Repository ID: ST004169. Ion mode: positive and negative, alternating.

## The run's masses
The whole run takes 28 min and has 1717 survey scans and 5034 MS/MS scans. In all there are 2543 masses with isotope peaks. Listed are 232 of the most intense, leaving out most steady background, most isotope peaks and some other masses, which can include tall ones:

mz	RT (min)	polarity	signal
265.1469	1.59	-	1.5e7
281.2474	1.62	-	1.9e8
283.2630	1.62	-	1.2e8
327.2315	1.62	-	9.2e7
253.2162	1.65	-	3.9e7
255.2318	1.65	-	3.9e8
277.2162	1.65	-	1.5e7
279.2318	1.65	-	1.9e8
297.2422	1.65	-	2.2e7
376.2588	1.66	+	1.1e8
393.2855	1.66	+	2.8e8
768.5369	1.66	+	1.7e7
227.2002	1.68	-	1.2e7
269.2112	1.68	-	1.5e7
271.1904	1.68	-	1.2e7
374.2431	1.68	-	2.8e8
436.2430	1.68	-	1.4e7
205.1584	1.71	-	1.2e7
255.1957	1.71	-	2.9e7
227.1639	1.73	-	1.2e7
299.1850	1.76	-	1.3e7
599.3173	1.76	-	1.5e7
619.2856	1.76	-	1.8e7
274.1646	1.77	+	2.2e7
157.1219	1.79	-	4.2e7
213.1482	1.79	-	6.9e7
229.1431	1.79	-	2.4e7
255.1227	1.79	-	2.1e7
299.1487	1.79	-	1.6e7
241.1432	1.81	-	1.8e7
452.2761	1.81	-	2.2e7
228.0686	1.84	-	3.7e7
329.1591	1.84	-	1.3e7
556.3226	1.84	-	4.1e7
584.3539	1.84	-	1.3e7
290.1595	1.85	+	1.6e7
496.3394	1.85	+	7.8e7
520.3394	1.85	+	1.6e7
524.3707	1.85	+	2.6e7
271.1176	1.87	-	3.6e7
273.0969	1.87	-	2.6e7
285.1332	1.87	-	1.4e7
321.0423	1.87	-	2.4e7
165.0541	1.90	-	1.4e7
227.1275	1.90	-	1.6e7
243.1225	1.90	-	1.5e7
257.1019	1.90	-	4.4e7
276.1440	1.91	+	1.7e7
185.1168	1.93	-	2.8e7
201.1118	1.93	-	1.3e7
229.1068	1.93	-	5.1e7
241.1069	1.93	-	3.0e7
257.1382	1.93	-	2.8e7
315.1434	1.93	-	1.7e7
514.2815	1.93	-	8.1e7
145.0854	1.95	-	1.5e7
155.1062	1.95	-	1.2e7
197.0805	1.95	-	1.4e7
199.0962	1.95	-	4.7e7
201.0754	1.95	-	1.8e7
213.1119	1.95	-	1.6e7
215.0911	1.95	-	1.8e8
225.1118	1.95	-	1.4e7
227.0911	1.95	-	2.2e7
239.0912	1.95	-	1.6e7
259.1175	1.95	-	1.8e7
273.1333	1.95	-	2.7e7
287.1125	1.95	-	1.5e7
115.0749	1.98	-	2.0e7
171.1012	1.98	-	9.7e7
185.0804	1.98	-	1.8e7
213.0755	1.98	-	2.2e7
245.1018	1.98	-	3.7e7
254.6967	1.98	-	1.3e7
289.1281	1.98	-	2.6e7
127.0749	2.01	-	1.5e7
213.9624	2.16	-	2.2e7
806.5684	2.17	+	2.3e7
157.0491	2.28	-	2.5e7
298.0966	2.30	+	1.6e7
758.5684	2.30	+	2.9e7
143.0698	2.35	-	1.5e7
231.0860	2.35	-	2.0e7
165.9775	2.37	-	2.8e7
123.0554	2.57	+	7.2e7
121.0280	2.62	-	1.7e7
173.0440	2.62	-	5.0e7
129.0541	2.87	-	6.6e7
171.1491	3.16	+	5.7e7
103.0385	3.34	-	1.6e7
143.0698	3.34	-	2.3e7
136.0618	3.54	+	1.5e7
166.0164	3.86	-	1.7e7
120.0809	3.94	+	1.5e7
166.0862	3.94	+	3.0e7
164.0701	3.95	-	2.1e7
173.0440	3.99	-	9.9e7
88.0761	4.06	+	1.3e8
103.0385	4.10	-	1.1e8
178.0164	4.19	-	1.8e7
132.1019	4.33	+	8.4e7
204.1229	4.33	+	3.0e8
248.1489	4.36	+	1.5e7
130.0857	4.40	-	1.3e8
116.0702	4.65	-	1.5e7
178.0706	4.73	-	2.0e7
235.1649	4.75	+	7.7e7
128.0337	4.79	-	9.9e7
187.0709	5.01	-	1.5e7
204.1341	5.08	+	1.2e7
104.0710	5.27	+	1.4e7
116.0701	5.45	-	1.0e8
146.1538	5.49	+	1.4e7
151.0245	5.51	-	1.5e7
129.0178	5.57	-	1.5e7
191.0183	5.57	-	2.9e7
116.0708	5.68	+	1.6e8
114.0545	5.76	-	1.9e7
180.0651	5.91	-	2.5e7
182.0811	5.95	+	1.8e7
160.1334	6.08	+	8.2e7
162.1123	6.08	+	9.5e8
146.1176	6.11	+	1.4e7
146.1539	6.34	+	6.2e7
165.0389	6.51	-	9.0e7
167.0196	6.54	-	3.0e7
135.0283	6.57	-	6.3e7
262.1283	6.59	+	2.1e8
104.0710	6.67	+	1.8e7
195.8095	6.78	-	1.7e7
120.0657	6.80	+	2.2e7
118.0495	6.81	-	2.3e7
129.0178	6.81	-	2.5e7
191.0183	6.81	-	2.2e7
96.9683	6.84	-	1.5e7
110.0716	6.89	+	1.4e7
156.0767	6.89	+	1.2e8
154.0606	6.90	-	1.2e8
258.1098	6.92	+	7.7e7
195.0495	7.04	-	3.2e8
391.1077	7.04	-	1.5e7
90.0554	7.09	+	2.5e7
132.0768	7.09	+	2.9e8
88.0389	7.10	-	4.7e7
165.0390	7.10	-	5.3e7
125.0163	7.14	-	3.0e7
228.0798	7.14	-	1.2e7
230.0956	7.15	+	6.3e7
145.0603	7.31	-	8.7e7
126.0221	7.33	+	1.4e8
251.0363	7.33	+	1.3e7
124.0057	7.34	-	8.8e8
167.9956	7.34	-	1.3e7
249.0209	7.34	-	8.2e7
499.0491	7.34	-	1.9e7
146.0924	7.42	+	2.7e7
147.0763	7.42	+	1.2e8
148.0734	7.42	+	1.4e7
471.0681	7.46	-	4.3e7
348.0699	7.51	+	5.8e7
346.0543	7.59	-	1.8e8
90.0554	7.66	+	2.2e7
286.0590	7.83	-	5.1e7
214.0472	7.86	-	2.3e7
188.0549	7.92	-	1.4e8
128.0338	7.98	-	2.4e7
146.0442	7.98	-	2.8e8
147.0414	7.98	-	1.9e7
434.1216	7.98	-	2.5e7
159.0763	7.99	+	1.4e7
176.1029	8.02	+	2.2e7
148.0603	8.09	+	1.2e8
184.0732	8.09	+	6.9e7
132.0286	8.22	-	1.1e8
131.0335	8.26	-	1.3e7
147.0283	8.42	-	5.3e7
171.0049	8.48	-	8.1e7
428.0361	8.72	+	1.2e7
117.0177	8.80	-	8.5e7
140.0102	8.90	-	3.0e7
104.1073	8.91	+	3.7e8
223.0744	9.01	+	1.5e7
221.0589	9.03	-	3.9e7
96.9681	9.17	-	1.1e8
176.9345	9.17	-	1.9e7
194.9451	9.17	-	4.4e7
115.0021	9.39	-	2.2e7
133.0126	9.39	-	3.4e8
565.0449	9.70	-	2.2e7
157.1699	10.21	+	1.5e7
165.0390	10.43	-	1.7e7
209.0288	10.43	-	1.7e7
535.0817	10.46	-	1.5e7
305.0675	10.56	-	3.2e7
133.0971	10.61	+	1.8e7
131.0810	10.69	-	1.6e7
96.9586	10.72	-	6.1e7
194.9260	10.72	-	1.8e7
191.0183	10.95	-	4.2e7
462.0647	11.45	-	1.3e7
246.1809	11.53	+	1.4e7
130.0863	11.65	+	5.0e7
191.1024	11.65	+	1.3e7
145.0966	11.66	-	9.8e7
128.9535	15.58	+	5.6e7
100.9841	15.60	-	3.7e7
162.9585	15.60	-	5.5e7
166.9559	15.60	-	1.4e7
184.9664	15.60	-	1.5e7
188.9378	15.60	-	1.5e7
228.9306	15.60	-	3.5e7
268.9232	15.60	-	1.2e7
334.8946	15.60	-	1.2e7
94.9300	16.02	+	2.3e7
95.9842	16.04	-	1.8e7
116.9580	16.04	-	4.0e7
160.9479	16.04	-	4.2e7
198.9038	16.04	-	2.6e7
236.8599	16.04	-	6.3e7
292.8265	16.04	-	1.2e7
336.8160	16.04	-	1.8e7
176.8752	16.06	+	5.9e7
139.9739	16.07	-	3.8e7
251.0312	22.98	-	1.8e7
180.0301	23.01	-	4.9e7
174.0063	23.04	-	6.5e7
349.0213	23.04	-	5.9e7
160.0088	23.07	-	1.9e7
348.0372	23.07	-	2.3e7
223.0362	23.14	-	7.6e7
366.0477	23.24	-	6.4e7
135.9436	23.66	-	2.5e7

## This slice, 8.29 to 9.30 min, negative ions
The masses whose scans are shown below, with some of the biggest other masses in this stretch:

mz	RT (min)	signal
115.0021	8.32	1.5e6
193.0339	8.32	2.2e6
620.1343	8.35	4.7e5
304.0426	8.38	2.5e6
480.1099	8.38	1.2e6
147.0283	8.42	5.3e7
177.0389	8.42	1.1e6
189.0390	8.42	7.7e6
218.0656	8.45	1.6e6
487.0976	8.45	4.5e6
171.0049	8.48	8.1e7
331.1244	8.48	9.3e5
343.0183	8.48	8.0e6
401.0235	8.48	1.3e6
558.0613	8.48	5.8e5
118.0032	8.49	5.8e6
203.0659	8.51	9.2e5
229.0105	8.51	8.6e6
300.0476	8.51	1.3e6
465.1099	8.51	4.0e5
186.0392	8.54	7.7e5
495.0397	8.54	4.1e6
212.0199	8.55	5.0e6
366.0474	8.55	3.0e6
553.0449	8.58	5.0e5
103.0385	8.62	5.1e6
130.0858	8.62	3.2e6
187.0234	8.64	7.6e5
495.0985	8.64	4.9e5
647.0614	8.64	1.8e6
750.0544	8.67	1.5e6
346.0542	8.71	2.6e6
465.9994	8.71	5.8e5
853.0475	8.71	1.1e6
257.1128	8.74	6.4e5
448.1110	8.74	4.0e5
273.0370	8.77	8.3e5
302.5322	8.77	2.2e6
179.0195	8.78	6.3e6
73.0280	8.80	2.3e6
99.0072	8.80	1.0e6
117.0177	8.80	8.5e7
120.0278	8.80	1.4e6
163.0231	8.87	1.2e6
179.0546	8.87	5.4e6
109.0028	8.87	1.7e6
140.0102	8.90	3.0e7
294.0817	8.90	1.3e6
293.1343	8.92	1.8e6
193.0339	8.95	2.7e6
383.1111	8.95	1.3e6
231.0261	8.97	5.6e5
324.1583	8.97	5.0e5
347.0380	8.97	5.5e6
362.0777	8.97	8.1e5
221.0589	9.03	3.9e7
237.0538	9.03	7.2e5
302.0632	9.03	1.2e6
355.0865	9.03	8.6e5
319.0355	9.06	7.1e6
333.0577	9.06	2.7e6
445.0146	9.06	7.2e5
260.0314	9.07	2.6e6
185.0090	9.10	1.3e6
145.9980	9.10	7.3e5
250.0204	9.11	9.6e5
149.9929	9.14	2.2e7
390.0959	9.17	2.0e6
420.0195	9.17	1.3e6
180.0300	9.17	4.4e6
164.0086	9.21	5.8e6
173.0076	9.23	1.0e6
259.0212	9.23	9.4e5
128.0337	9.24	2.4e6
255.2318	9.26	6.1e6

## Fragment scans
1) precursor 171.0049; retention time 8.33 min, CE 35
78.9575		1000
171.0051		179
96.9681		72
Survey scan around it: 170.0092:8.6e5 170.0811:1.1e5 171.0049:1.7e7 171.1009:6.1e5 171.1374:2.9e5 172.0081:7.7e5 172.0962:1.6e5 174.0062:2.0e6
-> The ion is C3H8O6P-. Estimated probability 0.99.
Fragment ions: 171.0051 = C3H8O6P- precursor; 96.9681 = H2O4P-; 78.9575 = O3P-

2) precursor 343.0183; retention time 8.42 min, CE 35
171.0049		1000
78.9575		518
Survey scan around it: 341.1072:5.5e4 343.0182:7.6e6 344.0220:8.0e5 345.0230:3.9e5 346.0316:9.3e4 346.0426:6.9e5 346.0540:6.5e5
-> Ion formula probably C6H17O12P2-. Estimated probability 0.86.
Fragment ions: 171.0049 = C3H8O6P-; 78.9575 = O3P-

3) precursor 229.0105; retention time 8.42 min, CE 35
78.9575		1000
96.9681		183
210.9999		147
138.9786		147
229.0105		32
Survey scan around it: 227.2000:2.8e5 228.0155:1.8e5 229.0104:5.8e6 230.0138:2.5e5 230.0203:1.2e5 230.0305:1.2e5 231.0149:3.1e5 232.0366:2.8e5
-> [M-H]- of C5H11O8P; best candidate, uncertain: Ribose-5-phosphate, O=CC(O)C(O)C(O)COP(=O)(O)O. Estimated probability 0.54.
Fragment ions: 229.0105 = C5H10O8P- precursor; 210.9999 = C5H8O7P-; 138.9786 = C2H4O5P-; 96.9681 = H2O4P-; 78.9575 = O3P-
Structure candidates for C5H11O8P [M-H]-, most likely first: Ribose-5-phosphate, O=CC(O)C(O)C(O)COP(=O)(O)O 54%; Ribose 5-phosphate, O=P(O)(O)OCC1OC(O)C(O)C1O 8%; ribose 1-phosphate, O=P(O)(O)OC1OC(CO)C(O)C1O 6%; other 32%

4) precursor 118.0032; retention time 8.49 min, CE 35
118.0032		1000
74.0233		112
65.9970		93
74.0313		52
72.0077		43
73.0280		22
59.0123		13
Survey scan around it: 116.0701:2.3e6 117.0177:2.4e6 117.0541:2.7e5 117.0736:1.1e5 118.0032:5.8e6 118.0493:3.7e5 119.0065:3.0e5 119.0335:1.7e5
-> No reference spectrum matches. No formula scored well.

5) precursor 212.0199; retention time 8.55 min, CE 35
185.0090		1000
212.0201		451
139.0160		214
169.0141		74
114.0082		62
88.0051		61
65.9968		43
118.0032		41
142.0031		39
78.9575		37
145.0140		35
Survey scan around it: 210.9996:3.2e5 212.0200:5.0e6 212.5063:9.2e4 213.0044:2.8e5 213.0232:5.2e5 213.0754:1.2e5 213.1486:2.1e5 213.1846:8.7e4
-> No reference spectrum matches. Candidate ion formulas, none certain: C8H6NO6-, score 0.96. Top candidate: [M-H]- of C8H7NO6. Assuming C8H6NO6-: fragments: 185.0090 C7H5O6-, 169.0141 C7H5O5-, 88.0051 C2H2NO3-. Neutral losses: HCN to 185.0090.

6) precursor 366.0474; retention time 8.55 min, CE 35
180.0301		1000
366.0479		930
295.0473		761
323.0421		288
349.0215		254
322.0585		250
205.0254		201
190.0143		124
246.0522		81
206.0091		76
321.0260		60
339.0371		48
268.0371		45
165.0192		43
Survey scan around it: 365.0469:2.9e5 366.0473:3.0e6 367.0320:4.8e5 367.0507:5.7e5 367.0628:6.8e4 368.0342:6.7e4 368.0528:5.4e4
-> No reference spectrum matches. Candidate ion formulas, none certain: C15H13ClN3O6-, score 0.17. Neutral losses: NH3 to 349.0215, HNCO to 323.0421, CO2 to 322.0585, C6H8O6 to 190.0143.

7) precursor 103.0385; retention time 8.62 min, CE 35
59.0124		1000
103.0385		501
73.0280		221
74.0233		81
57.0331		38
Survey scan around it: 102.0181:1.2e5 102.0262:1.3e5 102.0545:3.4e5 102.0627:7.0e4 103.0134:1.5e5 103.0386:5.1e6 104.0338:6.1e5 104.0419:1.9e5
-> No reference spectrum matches. Candidate ion formulas, none certain: C4H7O3-, score 0.83. Assuming C4H7O3-: fragments: 73.0280 C3H5O2-, 59.0124 C2H3O2-. Neutral losses: CH2O to 73.0280.

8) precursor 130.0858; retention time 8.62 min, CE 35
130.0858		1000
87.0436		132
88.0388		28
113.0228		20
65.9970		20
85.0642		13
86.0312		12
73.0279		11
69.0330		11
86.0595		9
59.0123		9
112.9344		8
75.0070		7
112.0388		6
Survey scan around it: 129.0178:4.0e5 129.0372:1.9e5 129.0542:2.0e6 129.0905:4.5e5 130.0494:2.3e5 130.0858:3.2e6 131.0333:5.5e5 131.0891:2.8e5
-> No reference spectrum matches. Candidate ion formulas, none certain: C6H12NO2-, score 0.69. Assuming C6H12NO2-: fragment formulas: 88.0388 C3H6NO2-, 87.0436 C4H7O2-, 86.0595 C4H8NO-, 85.0642 C5H9O-, 73.0279 C3H5O2-, 69.0330 C4H5O-, 59.0123 C2H3O2-. Neutral losses: C3H6 to 88.0388.

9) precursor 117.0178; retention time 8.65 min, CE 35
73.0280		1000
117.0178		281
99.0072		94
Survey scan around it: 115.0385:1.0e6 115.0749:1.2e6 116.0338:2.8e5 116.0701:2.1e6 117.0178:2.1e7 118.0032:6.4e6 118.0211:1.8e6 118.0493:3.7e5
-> [M-H]- of C4H6O4, probably Succinic acid, O=C(O)CCC(=O)O. Estimated probability 0.73.
Fragment ions: 117.0178 = C4H5O4- precursor; 99.0072 = C4H3O3-; 73.0280 = C3H5O2-
Structure candidates for C4H6O4 [M-H]-, most likely first: Succinic acid, O=C(O)CCC(=O)O 73%; other 27%

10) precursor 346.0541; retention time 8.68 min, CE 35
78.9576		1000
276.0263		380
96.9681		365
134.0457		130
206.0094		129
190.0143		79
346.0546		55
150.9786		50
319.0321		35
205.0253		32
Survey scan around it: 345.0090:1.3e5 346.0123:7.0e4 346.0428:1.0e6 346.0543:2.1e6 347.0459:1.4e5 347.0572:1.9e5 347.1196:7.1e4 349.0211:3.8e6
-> Reads as inorganic or metal-containing ion. Estimated probability 0.80.

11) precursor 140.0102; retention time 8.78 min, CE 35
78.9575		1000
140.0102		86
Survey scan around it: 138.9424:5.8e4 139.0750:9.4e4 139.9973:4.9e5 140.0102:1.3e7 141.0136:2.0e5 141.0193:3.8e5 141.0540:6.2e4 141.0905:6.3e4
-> [M-H]- of C2H8NO4P, probably Ethanolamine phosphate, NCCOP(=O)(O)O. Estimated probability 0.89.
Fragment ions: 78.9575 = O3P- metaphosphate
Structure candidates for C2H8NO4P [M-H]-, most likely first: Ethanolamine phosphate, NCCOP(=O)(O)O 89%; other 11%

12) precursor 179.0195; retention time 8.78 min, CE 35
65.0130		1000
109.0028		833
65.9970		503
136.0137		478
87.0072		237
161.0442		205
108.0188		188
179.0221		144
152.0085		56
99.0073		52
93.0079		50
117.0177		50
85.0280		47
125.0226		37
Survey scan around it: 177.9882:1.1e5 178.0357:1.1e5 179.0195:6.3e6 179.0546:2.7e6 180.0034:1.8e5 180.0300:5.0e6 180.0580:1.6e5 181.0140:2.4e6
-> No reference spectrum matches. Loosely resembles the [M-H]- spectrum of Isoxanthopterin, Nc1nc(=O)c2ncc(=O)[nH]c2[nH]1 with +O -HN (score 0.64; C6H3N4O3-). No formula scored well. Neutral losses: HNCO to 136.0137. Low-mass fragments fit 108.0188 C4H2N3O-, 87.0072 C3H3O3-.

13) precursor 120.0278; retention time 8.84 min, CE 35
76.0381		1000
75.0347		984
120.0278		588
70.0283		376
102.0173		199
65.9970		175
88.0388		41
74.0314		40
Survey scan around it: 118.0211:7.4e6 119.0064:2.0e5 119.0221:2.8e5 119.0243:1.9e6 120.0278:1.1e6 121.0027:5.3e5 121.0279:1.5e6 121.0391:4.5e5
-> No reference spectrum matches. No formula scored well. Neutral losses: H2O to 102.0173, CO2 to 76.0381, 3 H2O to 65.9970. Low-mass fragments fit 70.0283 C3H4NO-.

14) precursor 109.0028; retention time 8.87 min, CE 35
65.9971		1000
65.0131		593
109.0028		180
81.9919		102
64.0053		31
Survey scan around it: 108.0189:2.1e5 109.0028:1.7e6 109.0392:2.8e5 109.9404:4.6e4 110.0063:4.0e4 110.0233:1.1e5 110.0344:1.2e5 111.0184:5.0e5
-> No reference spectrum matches. No formula scored well. Neutral losses: HCN to 81.9919, HNCO to 65.9971, CO2 to 65.0131.

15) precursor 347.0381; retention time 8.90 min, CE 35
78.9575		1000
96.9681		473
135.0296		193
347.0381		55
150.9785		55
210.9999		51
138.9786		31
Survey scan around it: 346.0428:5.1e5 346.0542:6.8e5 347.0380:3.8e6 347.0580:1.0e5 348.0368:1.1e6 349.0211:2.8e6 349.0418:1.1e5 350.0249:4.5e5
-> C10H13N4O8P, seen as [M-H]-. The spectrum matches Inosine-5'-monophosphate, O=c1[nH]cnc2c1ncn2C1OC(COP(=O)(O)O)C(O)C1O (MSI level 2). Regioisomers cannot be ruled out by MS2.
Fragment ions: 347.0381 = C10H12N4O8P- precursor; 138.9786 = C2H4O5P-; 135.0296 = C4H7O5-; 96.9681 = H2O4P- dihydrogen phosphate; 78.9575 = O3P- metaphosphate

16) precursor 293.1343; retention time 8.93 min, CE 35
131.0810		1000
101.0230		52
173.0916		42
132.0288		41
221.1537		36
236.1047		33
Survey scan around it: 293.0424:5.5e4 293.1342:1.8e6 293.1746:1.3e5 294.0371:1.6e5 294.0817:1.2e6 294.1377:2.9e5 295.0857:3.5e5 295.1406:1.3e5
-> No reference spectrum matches. Candidate ion formulas, none certain: C11H21N2O7-, score 0.47. Neutral losses: C6H10O5 to 131.0810. Low-mass fragments fit 131.0810 C5H11N2O2-.

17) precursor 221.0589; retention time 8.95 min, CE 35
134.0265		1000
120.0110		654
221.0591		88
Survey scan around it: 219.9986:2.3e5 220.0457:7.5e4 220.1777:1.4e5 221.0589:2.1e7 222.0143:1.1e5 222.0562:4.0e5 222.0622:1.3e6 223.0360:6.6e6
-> [M-H]- of C7H14N2O4S: Cystathionine, NC(CCSCC(N)C(=O)O)C(=O)O. Estimated probability 0.96. Class: Carboxylic acids and derivatives.
Structure candidates for C7H14N2O4S [M-H]-, most likely first: Cystathionine, NC(CCSCC(N)C(=O)O)C(=O)O 96%; other 4%

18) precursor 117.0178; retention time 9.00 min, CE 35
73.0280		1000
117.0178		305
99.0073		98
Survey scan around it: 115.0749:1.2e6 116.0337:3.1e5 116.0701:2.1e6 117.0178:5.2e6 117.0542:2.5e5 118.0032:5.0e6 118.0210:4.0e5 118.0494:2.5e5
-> [M-H]- of C4H6O4, probably Succinic acid, O=C(O)CCC(=O)O. Estimated probability 0.78.
Fragment ions: 117.0178 = C4H5O4- precursor; 99.0073 = C4H3O3-; 73.0280 = C3H5O2-
Structure candidates for C4H6O4 [M-H]-, most likely first: Succinic acid, O=C(O)CCC(=O)O 78%; other 22%

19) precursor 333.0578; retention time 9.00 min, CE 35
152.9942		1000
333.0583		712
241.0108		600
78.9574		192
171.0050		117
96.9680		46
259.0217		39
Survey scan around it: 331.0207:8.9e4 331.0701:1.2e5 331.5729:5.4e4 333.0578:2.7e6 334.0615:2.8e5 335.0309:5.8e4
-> Likely formula C9H19O11P ([M-H]-, ion C9H18O11P-).

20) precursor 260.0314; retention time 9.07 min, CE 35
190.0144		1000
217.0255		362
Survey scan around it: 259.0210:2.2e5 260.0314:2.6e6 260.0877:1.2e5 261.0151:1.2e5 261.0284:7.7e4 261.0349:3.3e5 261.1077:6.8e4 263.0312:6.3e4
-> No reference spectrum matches. Candidate ion formulas, none certain: C9H11NO6P-, score 0.89. Top candidate: [M-H]- of C9H12NO6P. Neutral losses: HNCO to 217.0255.

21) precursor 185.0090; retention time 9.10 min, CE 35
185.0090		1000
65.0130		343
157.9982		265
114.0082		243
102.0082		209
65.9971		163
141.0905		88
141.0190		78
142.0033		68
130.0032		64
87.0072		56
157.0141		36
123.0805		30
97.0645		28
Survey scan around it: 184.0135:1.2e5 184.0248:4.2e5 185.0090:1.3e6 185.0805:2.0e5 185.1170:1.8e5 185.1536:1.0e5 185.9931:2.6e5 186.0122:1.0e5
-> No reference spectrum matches. No formula scored well. Neutral losses: HCN to 157.9982, CO to 157.0141, HNCO to 142.0033, CO2 to 141.0190. Low-mass fragments fit 87.0072 C3H3O3-.

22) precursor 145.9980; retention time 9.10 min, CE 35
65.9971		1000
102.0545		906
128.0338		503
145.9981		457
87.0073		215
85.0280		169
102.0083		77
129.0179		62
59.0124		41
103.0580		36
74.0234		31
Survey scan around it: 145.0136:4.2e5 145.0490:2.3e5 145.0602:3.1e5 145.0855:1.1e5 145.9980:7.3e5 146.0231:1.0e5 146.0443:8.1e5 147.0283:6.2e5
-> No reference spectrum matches. No formula scored well. The spectrum may be mixed.

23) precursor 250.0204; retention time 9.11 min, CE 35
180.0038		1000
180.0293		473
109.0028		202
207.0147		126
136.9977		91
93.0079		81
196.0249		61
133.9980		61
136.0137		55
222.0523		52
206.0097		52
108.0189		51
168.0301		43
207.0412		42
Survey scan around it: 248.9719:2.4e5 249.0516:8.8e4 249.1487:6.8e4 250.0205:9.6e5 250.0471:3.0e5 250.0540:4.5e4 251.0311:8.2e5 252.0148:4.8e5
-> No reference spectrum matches. No formula scored well. Neutral losses: HNCO to 207.0147, C2H8NO4P to 109.0028. Low-mass fragments fit 108.0189 C4H2N3O-.

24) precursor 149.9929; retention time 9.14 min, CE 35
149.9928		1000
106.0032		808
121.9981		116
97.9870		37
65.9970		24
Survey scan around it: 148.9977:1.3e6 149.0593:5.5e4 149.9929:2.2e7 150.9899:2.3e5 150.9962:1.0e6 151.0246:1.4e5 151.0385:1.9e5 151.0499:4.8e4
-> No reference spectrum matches. No formula scored well. Neutral losses: CO to 121.9981, CO2 to 106.0032.

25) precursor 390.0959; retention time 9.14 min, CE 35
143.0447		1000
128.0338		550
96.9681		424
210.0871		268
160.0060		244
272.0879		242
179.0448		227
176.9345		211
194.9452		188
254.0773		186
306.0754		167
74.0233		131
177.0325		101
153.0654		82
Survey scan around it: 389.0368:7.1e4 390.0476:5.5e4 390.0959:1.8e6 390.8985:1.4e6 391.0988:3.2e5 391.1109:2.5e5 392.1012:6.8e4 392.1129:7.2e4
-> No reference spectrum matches. No formula scored well. Low-mass fragments fit 143.0447 C5H7N2O3-, 74.0233 C2H4NO2-.

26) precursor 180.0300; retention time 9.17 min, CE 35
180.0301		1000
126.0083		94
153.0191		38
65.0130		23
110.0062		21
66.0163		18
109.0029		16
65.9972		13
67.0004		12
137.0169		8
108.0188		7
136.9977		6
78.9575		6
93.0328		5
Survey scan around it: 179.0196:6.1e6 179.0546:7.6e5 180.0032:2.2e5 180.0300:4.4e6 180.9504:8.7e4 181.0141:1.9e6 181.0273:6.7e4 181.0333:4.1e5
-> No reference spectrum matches. No formula scored well. Neutral losses: HCN to 153.0191.

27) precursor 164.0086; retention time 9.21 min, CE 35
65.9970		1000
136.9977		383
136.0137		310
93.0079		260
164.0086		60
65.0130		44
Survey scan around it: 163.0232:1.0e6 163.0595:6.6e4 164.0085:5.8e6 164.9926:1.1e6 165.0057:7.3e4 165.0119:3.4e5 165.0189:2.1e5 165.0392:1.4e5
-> Reads as magnesium adduct ion (MgC5H4N2O3-). Estimated probability 0.56.

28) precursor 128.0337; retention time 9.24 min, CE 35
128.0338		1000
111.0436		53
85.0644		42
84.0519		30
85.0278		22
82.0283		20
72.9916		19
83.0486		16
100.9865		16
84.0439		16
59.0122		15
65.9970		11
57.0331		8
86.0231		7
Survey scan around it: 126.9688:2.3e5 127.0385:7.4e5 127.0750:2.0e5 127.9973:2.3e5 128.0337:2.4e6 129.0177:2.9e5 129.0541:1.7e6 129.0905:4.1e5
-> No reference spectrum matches. No formula scored well. Neutral losses: C2H2O to 86.0231, HNCO to 85.0278, CO2 to 84.0439, CH2O2 to 82.0283. Low-mass fragments fit 86.0231 C3H4NO2-, 72.9916 C2HO3-, 59.0122 C2H3O2-, 57.0331 C3H5O-.

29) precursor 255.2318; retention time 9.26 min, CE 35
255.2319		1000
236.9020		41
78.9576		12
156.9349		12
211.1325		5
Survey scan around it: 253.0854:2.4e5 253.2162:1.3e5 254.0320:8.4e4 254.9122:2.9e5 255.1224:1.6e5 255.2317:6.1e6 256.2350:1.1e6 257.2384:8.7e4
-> Ion formula probably C16H31O2-.

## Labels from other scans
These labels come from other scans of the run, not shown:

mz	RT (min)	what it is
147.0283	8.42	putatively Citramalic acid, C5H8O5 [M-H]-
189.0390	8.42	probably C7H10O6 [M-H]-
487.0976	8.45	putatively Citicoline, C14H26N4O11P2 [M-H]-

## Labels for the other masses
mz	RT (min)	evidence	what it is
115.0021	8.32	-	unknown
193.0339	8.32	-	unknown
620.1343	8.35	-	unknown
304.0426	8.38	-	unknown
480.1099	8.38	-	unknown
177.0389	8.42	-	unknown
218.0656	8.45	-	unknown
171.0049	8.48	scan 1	C3H8O6P-
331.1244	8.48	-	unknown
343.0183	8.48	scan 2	tentatively C6H17O12P2-
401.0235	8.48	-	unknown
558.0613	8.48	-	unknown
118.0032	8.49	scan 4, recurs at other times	unknown (perhaps background, or a peak's tail)
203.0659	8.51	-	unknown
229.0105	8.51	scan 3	tentatively Ribose-5-phosphate, C5H11O8P [M-H]-
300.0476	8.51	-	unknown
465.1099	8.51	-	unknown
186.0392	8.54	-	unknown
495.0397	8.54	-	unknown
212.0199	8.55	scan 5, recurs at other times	unknown (perhaps background, or a peak's tail)
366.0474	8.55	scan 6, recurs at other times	unknown (perhaps background, or a peak's tail)
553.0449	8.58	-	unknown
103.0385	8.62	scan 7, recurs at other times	unknown (perhaps background, or a peak's tail)
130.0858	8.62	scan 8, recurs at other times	unknown (perhaps background, or a peak's tail)
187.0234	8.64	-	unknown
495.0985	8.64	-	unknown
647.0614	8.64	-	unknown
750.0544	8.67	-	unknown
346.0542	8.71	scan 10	probably an inorganic or metal-containing ion
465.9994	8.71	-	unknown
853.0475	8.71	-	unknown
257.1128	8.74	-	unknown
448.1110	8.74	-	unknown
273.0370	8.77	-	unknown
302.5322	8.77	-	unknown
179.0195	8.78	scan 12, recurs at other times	unknown (perhaps background, or a peak's tail)
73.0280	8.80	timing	probably an in-source fragment of the molecule that gives 117.0177 (likely Succinic acid)
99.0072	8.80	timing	probably [M-H-H2O]- of the molecule that gives 117.0177 (likely Succinic acid)
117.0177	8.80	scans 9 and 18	likely Succinic acid, C4H6O4 [M-H]-
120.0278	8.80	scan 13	unknown
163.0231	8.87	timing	probably [M+HCOO]- of the molecule that gives 117.0177 (likely Succinic acid)
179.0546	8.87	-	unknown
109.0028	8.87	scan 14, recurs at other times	unknown (perhaps background, or a peak's tail)
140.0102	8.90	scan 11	likely Ethanolamine phosphate, C2H8NO4P [M-H]-
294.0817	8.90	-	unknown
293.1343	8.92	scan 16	unknown
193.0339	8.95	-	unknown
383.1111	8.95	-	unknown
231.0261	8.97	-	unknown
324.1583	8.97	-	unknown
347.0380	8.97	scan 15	putatively Inosine-5'-monophosphate, C10H13N4O8P [M-H]-
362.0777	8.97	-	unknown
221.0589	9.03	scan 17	Cystathionine, C7H14N2O4S [M-H]-
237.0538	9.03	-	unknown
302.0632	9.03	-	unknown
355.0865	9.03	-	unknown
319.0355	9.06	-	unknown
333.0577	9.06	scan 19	probably C9H19O11P [M-H]-
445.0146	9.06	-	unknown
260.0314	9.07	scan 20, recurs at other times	unknown (perhaps background, or a peak's tail)
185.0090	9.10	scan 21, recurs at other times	unknown (perhaps background, or a peak's tail)
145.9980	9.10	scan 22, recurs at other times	unknown (perhaps background, or a peak's tail)
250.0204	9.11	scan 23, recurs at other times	unknown (perhaps background, or a peak's tail)
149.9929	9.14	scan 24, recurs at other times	unknown (perhaps background, or a peak's tail)
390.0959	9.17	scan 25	unknown
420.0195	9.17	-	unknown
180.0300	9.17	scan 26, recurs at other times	unknown (perhaps background, or a peak's tail)
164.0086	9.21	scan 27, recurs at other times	probably a magnesium adduct ion (perhaps background, or a peak's tail)
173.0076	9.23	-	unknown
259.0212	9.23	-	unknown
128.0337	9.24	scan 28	unknown
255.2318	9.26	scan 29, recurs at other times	tentatively C16H31O2- (perhaps background, or a peak's tail)

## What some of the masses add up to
- At 8.80 min, 4 masses probably come from one molecule, likely Succinic acid (C4H6O4): 117.0177 [M-H]-, 163.0231 [M+HCOO]-, 99.0072 [M-H-H2O]- and 73.0280 fragment.